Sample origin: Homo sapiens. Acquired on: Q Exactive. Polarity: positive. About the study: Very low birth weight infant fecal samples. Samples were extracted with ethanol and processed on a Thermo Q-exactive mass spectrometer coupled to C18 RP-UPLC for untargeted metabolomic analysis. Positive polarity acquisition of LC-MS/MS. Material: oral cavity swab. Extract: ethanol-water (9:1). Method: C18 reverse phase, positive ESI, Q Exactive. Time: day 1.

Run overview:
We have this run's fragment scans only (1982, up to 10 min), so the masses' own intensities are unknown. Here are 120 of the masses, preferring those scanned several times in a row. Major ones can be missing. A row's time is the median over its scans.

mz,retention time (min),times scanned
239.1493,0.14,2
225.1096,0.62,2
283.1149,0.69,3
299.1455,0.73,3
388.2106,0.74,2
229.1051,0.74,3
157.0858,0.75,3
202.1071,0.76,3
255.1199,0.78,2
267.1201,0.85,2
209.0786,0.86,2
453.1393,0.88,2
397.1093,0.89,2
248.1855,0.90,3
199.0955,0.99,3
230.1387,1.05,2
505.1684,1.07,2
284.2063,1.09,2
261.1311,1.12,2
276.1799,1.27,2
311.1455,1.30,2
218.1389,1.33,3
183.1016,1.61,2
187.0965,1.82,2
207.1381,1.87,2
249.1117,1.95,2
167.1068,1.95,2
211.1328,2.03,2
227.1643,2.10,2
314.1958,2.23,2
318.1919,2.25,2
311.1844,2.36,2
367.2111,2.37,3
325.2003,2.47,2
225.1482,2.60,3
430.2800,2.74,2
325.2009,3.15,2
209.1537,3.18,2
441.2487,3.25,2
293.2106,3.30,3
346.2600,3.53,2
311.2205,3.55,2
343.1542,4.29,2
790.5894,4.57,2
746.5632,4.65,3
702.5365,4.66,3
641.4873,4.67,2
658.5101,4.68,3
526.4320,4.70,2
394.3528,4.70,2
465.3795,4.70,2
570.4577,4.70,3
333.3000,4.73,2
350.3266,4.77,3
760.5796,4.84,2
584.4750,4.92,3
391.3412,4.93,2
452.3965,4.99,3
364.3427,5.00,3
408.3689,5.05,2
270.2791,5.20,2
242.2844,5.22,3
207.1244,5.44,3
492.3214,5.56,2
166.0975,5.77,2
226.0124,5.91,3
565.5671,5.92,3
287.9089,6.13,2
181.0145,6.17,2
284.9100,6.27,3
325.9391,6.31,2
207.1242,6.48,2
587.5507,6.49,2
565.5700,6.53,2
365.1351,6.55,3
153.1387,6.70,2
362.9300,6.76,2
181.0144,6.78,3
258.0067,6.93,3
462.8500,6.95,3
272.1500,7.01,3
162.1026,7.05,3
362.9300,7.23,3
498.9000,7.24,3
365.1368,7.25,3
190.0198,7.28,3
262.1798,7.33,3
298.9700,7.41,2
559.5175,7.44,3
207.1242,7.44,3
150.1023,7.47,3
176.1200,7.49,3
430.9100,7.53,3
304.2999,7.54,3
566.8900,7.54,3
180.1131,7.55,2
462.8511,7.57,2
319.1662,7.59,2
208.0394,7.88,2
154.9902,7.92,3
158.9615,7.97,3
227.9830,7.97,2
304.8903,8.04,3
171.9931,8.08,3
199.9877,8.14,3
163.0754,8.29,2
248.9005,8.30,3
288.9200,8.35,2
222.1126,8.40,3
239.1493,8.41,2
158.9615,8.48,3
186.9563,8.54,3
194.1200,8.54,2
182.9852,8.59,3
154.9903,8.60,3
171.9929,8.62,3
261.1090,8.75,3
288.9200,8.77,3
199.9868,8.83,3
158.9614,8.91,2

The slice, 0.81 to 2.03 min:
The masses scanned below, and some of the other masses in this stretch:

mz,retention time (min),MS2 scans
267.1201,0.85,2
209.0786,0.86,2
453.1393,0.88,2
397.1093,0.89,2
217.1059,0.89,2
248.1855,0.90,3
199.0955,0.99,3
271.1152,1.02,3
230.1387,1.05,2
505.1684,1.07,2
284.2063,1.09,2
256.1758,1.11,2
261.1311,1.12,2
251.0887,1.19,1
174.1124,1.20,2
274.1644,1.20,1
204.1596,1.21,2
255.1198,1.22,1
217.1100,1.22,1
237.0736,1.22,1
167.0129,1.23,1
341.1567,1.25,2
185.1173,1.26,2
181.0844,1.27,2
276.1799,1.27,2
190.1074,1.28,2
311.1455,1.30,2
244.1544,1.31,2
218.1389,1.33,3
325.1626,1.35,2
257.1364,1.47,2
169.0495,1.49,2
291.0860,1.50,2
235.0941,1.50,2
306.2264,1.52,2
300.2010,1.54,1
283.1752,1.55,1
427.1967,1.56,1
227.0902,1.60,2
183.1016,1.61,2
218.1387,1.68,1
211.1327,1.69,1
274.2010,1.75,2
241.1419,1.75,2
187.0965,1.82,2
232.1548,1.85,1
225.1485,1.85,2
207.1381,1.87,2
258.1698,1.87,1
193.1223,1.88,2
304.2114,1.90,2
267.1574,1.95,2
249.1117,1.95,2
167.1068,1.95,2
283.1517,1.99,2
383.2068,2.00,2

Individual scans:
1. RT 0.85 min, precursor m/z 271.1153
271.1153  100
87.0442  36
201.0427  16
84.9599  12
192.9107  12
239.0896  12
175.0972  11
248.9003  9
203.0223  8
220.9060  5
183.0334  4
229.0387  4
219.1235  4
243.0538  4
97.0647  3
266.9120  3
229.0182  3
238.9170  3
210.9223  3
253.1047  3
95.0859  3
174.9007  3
Composition C11H20NaO6+; not identified further. A better scan would help confirm this.

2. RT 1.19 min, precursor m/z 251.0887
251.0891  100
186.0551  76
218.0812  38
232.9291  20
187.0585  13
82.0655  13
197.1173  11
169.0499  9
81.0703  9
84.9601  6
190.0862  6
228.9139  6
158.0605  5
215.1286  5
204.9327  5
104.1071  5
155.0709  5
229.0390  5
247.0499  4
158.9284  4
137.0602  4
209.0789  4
Best ion formula, uncertain: C11H16NaO5+. A better scan would help confirm this.

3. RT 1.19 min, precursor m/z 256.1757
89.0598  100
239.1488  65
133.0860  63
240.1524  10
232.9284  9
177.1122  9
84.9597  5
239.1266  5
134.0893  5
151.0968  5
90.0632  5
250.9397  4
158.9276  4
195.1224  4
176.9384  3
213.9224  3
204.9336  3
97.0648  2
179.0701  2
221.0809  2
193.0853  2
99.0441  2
Likely pentaethylene glycol, OCCOCCOCCOCCOCCO (C10H22O6, [M+NH4]+). Confidence 0.89.
Annotated peaks: 239.1488 C10H23O6+ (loss of NH3); 177.1122 C8H17O4+; 151.0968 C6H15O4+; 133.0860 C6H13O3+; 89.0598 C4H9O2+
Possible structures for C10H22O6 [M+NH4]+ (probability): 0.89 pentaethylene glycol, OCCOCCOCCOCCOCCO; 0.11 something else

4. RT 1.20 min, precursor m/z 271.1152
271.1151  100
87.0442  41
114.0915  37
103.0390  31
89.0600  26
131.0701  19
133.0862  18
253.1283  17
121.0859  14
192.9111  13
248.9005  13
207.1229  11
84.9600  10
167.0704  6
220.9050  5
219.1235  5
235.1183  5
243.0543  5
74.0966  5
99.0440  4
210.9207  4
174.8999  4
Best ion formula, uncertain: C11H20NaO6+. Another ion of the same compound would help confirm this. Confidence 0.67.
Annotated peaks: 271.1151 C11H20NaO6+ (precursor); 235.1183 C10H19O6+ (loss of CHNa); 219.1235 C10H19O5+ (loss of CHNaO); 207.1229 C9H19O5+ (loss of C2HNaO); 167.0704 C9H11O3+; 133.0862 C6H13O3+; 131.0701 C6H11O3+; 121.0859 C5H13O3+; 103.0390 C4H7O3+; 99.0440 C5H7O2+; 89.0600 C4H9O2+; 87.0442 C4H7O2+

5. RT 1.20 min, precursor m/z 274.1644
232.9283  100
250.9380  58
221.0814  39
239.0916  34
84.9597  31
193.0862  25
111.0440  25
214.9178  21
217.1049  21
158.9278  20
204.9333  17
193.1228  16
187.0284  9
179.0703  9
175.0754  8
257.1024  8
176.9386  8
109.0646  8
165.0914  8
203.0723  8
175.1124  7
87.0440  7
Best ion formula, uncertain: C13H24NO5+. Much of the strong signal is not assigned to this ion.

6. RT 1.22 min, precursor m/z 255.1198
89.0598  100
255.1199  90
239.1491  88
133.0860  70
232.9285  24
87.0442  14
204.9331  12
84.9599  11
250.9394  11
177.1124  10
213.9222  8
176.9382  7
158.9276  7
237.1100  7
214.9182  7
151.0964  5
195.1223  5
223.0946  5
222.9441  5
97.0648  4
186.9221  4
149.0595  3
C11H20NaO5+; most likely C11H20O5 as [M+Na]+. No structure assigned. A better scan would help confirm this. Confidence 0.74.
Annotated peaks: 255.1199 C11H20NaO5+ (precursor); 237.1100 C11H18NaO4+ (loss of H2O); 223.0946 C10H16NaO4+ (loss of CH4O); 195.1223 C8H19O5+ (loss of C3HNa); 177.1124 C8H17O4+ (loss of C3H3NaO); 151.0964 C6H15O4+; 133.0860 C6H13O3+; 97.0648 C6H9O+; 89.0598 C4H9O2+; 87.0442 C4H7O2+

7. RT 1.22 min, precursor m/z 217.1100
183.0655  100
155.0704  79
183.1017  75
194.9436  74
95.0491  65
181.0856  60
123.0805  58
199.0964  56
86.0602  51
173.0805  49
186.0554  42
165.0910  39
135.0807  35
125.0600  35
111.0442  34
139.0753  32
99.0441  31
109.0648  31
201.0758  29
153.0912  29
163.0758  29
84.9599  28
Fragments with one fitting formula: 86.0602 C4H8NO+.

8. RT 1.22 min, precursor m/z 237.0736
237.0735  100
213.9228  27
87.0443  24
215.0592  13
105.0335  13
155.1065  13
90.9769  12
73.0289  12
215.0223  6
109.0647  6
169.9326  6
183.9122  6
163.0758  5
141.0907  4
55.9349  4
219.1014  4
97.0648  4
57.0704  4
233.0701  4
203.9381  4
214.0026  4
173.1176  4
Best ion formula, uncertain: C10H14NaO5+. A better scan would help confirm this.

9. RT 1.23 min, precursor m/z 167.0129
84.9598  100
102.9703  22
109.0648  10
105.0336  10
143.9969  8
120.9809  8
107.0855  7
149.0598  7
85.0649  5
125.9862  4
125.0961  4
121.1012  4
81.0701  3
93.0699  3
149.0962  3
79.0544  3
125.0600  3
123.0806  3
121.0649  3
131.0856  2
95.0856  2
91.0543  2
Likely calcium adduct ion: CaC5H7N2O2+. Confidence 0.54.

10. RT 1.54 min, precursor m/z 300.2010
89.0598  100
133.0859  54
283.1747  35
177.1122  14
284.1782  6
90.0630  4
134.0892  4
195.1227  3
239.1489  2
C12H26O7, seen as [M+NH4]+; assigned to Hexaethylene glycol, OCCOCCOCCOCCOCCOCCO. Confidence 0.94. Class: Organooxygen compounds.
Annotated peaks: 283.1747 C12H27O7+ (loss of NH3); 133.0859 C6H13O3+; 89.0598 C4H9O2+
Possible structures for C12H26O7 [M+NH4]+ (probability): 0.94 Hexaethylene glycol, OCCOCCOCCOCCOCCOCCO; 0.06 something else

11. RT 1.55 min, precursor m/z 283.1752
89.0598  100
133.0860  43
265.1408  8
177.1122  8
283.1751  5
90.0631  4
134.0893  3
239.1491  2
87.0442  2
Appears at about the same time as scan 10, and the two masses fit one molecule, C12H26O7, as [M+NH4]+ there and [M+H]+ here. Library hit: Hexaethylene glycol; C12H26O7; [M+H]+; OCCOCCOCCOCCOCCOCCO. No standard was run, so an isomer is possible.
Annotated peaks: 283.1751 C12H27O7+ (precursor); 239.1491 C10H23O6+ (loss of C2H4O); 177.1122 C8H17O4+; 133.0860 C6H13O3+; 89.0598 C4H9O2+; 87.0442 C4H7O2+

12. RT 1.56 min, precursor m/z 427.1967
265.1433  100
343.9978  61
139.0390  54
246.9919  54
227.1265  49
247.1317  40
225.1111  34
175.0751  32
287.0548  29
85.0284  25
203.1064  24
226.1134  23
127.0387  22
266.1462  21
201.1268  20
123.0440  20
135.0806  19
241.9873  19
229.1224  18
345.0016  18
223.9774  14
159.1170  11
C21H31O9+; most likely C21H30O9 as [M+H]+. No structure assigned. Confidence 0.95.
Annotated peaks: 265.1433 C15H21O4+; 247.1317 C15H19O3+; 229.1224 C15H17O2+; 225.1111 C12H17O4+; 203.1064 C13H15O2+; 201.1268 C14H17O+; 175.0751 C11H11O2+; 159.1170 C12H15+; 139.0390 C7H7O3+; 135.0806 C9H11O+; 127.0387 C6H7O3+; 123.0440 C7H7O2+; 85.0284 C4H5O2+

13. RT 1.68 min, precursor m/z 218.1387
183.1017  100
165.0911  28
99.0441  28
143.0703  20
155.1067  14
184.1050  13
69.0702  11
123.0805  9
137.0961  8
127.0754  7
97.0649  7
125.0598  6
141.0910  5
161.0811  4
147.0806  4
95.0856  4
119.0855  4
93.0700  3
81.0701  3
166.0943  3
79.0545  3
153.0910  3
Composition C10H20NO4+; not identified further. Confidence 1.00.
Annotated peaks: 183.1017 C10H15O3+ (loss of H2O + NH3); 165.0911 C10H13O2+ (loss of 2 H2O + NH3); 161.0811 C7H13O4+ (loss of C3H7N); 155.1067 C9H15O2+ (loss of CH5NO2); 147.0806 C10H11O+; 143.0703 C7H11O3+ (loss of C3H9NO); 141.0910 C8H13O2+ (loss of C2H7NO2); 137.0961 C9H13O+; 127.0754 C7H11O2+ (loss of C3H9NO2); 125.0598 C7H9O2+; 123.0805 C8H11O+; 99.0441 C5H7O2+; 97.0649 C6H9O+; 69.0702 C5H9+

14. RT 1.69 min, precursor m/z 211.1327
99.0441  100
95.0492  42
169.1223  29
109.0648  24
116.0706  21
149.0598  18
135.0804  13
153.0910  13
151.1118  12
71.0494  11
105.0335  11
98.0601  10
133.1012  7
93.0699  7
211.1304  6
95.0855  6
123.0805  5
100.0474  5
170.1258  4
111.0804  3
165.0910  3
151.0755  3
Composition C12H19O3+; not identified further. Confidence 1.00.
Annotated peaks: 169.1223 C10H17O2+ (loss of C2H2O); 153.0910 C9H13O2+ (loss of C3H6O); 151.1118 C10H15O+ (loss of C2H4O2); 149.0598 C9H9O2+; 135.0804 C9H11O+ (loss of C3H8O2); 133.1012 C10H13+ (loss of C2H6O3); 123.0805 C8H11O+ (loss of C4H8O2); 109.0648 C7H9O+; 105.0335 C7H5O+; 99.0441 C5H7O2+; 95.0855 C7H11+; 95.0492 C6H7O+; 93.0699 C7H9+; 71.0494 C4H7O+

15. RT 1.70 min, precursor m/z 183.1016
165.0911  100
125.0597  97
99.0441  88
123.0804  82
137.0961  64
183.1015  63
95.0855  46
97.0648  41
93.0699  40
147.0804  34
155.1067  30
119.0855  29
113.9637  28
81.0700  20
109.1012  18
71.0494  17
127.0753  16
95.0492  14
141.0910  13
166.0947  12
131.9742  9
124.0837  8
Composition C10H15O3+; not identified further. Confidence 1.00.
Annotated peaks: 183.1015 C10H15O3+ (precursor); 165.0911 C10H13O2+ (loss of H2O); 155.1067 C9H15O2+ (loss of CO); 147.0804 C10H11O+ (loss of 2 H2O); 141.0910 C8H13O2+ (loss of C2H2O); 137.0961 C9H13O+ (loss of CH2O2); 127.0753 C7H11O2+ (loss of C3H4O); 125.0597 C7H9O2+ (loss of C3H6O); 123.0804 C8H11O+ (loss of C2H4O2); 119.0855 C9H11+ (loss of CH2O2 + H2O); 109.1012 C8H13+ (loss of C2H2O3); 99.0441 C5H7O2+ (loss of C5H8O); 97.0648 C6H9O+ (loss of C4H6O2); 95.0855 C7H11+ (loss of C3H4O3); 95.0492 C6H7O+ (loss of C4H8O2); 93.0699 C7H9+ (loss of C3H6O3); 81.0700 C6H9+; 71.0494 C4H7O+

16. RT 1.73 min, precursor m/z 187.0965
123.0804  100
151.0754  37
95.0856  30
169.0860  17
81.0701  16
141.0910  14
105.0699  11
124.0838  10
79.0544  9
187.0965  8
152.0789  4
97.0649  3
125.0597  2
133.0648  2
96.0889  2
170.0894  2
Composition C9H15O4+; not identified further. Confidence 1.00.
Annotated peaks: 187.0965 C9H15O4+ (precursor); 169.0860 C9H13O3+ (loss of H2O); 151.0754 C9H11O2+ (loss of 2 H2O); 141.0910 C8H13O2+ (loss of CH2O2); 123.0804 C8H11O+ (loss of CH2O2 + H2O); 105.0699 C8H9+; 95.0856 C7H11+ (loss of C2H4O4); 81.0701 C6H9+; 79.0544 C6H7+

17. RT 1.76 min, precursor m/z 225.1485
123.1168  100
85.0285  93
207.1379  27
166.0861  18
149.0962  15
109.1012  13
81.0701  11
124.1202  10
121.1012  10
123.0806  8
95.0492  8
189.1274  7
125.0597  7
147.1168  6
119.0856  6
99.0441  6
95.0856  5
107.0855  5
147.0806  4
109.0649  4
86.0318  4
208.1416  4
Composition C13H21O3+; not identified further. Confidence 1.00.
Annotated peaks: 207.1379 C13H19O2+ (loss of H2O); 189.1274 C13H17O+ (loss of 2 H2O); 149.0962 C10H13O+ (loss of C3H8O2); 147.1168 C11H15+ (loss of C2H6O3); 147.0806 C10H11O+; 125.0597 C7H9O2+; 123.1168 C9H15+; 123.0806 C8H11O+; 121.1012 C9H13+; 119.0856 C9H11+; 109.1012 C8H13+; 109.0649 C7H9O+; 107.0855 C8H11+; 99.0441 C5H7O2+; 95.0856 C7H11+; 95.0492 C6H7O+; 85.0285 C4H5O2+; 81.0701 C6H9+

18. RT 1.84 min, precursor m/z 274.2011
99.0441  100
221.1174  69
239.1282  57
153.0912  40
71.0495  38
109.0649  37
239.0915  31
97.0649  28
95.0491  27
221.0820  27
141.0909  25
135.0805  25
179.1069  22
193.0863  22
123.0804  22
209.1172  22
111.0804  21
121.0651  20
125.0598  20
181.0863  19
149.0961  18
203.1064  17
Composition C14H28NO4+; not identified further. Confidence 0.97.
Annotated peaks: 179.1069 C11H15O2+; 149.0961 C10H13O+; 141.0909 C8H13O2+; 135.0805 C9H11O+; 125.0598 C7H9O2+; 123.0804 C8H11O+; 121.0651 C8H9O+; 111.0804 C7H11O+; 109.0649 C7H9O+; 99.0441 C5H7O2+; 97.0649 C6H9O+; 95.0491 C6H7O+; 71.0495 C4H7O+

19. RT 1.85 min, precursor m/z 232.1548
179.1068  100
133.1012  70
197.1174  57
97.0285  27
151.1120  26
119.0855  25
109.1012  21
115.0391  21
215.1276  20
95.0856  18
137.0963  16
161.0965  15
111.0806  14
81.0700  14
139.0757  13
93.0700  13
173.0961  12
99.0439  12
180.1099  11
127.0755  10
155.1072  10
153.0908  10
Composition C11H22NO4+; not identified further. Confidence 1.00.
Annotated peaks: 215.1276 C11H19O4+ (loss of NH3); 197.1174 C11H17O3+ (loss of H2O + NH3); 179.1068 C11H15O2+ (loss of 2 H2O + NH3); 161.0965 C11H13O+; 155.1072 C9H15O2+ (loss of C2H7NO2); 153.0908 C9H13O2+; 151.1120 C10H15O+; 139.0757 C8H11O2+; 137.0963 C9H13O+; 133.1012 C10H13+; 127.0755 C7H11O2+; 119.0855 C9H11+; 115.0391 C5H7O3+; 111.0806 C7H11O+; 109.1012 C8H13+; 99.0439 C5H7O2+; 97.0285 C5H5O2+; 95.0856 C7H11+; 93.0700 C7H9+; 81.0700 C6H9+

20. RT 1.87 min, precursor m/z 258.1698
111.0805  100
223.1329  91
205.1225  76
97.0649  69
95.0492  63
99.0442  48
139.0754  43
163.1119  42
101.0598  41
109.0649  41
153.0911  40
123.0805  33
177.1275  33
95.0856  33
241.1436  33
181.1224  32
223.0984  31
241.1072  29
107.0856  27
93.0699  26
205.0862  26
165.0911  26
C13H24NO4+; most likely C13H20O4 as [M+NH4]+. No structure assigned. Confidence 0.98.
Annotated peaks: 241.1436 C13H21O4+ (loss of NH3); 223.1329 C13H19O3+ (loss of H2O + NH3); 205.1225 C13H17O2+ (loss of 2 H2O + NH3); 181.1224 C11H17O2+ (loss of C2H7NO2); 177.1275 C12H17O+; 165.0911 C10H13O2+; 163.1119 C11H15O+; 153.0911 C9H13O2+; 139.0754 C8H11O2+; 123.0805 C8H11O+; 111.0805 C7H11O+; 109.0649 C7H9O+; 107.0856 C8H11+; 101.0598 C5H9O2+; 99.0442 C5H7O2+; 97.0649 C6H9O+; 95.0856 C7H11+; 95.0492 C6H7O+; 93.0699 C7H9+

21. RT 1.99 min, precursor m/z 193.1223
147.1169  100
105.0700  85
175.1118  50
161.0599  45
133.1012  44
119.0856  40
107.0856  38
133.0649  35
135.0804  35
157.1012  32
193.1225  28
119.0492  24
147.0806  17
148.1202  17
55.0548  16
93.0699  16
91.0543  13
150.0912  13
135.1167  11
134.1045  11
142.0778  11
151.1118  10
Composition C12H17O2+; not identified further. Confidence 0.99.
Annotated peaks: 193.1225 C12H17O2+ (precursor); 175.1118 C12H15O+ (loss of H2O); 157.1012 C12H13+ (loss of 2 H2O); 151.1118 C10H15O+ (loss of C2H2O); 147.1169 C11H15+ (loss of CH2O2); 147.0806 C10H11O+ (loss of C2H6O); 142.0778 C11H10+•; 135.1167 C10H15+ (loss of C2H2O2); 135.0804 C9H11O+ (loss of C3H6O); 133.1012 C10H13+ (loss of C2H4O2); 133.0649 C9H9O+ (loss of C3H8O); 119.0856 C9H11+ (loss of C3H6O2); 119.0492 C8H7O+ (loss of C4H10O); 107.0856 C8H11+ (loss of C4H6O2); 105.0700 C8H9+ (loss of C4H8O2); 93.0699 C7H9+; 91.0543 C7H7+; 55.0548 C4H7+

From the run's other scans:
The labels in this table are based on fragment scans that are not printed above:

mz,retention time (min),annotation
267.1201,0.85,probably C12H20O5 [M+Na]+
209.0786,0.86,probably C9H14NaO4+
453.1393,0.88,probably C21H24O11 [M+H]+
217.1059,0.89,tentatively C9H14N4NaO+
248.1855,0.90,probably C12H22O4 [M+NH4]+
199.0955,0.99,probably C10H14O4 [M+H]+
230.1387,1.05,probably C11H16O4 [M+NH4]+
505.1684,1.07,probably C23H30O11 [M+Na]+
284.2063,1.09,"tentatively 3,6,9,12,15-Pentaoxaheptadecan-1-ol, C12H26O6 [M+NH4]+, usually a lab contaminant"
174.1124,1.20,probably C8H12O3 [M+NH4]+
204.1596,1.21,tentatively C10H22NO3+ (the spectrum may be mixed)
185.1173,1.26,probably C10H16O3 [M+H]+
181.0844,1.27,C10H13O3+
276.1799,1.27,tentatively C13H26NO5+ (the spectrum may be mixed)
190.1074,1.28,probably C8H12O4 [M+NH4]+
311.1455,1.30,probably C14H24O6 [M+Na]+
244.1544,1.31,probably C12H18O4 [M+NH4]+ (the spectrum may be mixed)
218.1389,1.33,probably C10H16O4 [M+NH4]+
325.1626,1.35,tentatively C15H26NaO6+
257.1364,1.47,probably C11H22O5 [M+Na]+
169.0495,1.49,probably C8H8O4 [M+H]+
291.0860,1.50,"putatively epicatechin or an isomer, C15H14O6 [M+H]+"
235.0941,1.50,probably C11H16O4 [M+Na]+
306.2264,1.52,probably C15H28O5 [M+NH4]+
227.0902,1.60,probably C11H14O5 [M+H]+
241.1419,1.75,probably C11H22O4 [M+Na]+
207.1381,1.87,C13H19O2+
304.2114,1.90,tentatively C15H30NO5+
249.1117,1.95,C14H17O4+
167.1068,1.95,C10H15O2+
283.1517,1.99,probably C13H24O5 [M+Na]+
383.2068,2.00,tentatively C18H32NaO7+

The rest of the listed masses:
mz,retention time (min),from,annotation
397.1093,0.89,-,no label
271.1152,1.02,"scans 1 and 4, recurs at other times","probably C11H20NaO6+ (perhaps background, or a peak's tail)"
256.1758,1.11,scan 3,"likely pentaethylene glycol, C10H22O6 [M+NH4]+, usually a lab contaminant"
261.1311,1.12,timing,"probably [M+Na]+ of the molecule that gives 256.1758 (likely pentaethylene glycol), usually a lab contaminant"
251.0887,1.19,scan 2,tentatively C11H16NaO5+
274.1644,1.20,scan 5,tentatively C13H24NO5+ (the spectrum may be mixed)
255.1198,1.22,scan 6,probably C11H20O5 [M+Na]+
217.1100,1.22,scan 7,no label
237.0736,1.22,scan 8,tentatively C10H14NaO5+
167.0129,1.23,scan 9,probably a calcium adduct ion
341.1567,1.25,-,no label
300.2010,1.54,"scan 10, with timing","probably [M+NH4]+ of the molecule that gives 283.1752 (putatively Hexaethylene glycol), usually a lab contaminant"
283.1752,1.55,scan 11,"putatively Hexaethylene glycol, C12H26O7 [M+H]+, usually a lab contaminant"
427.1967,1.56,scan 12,probably C21H30O9 [M+H]+
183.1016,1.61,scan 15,C10H15O3+
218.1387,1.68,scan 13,C10H20NO4+
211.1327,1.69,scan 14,C12H19O3+
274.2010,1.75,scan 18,C14H28NO4+
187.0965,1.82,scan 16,C9H15O4+
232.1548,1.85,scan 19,C11H22NO4+
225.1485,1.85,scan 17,C13H21O3+
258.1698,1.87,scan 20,probably C13H20O4 [M+NH4]+
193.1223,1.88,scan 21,C12H17O2+
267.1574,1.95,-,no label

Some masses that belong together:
- At 1.11 min, 2 masses probably come from one molecule, likely pentaethylene glycol (C10H22O6), usually a lab contaminant: 256.1758 [M+NH4]+ and 261.1311 [M+Na]+.
- At 1.55 min, 2 masses probably come from one molecule, putatively Hexaethylene glycol (C12H26O7), usually a lab contaminant: 283.1752 [M+H]+ and 300.2010 [M+NH4]+.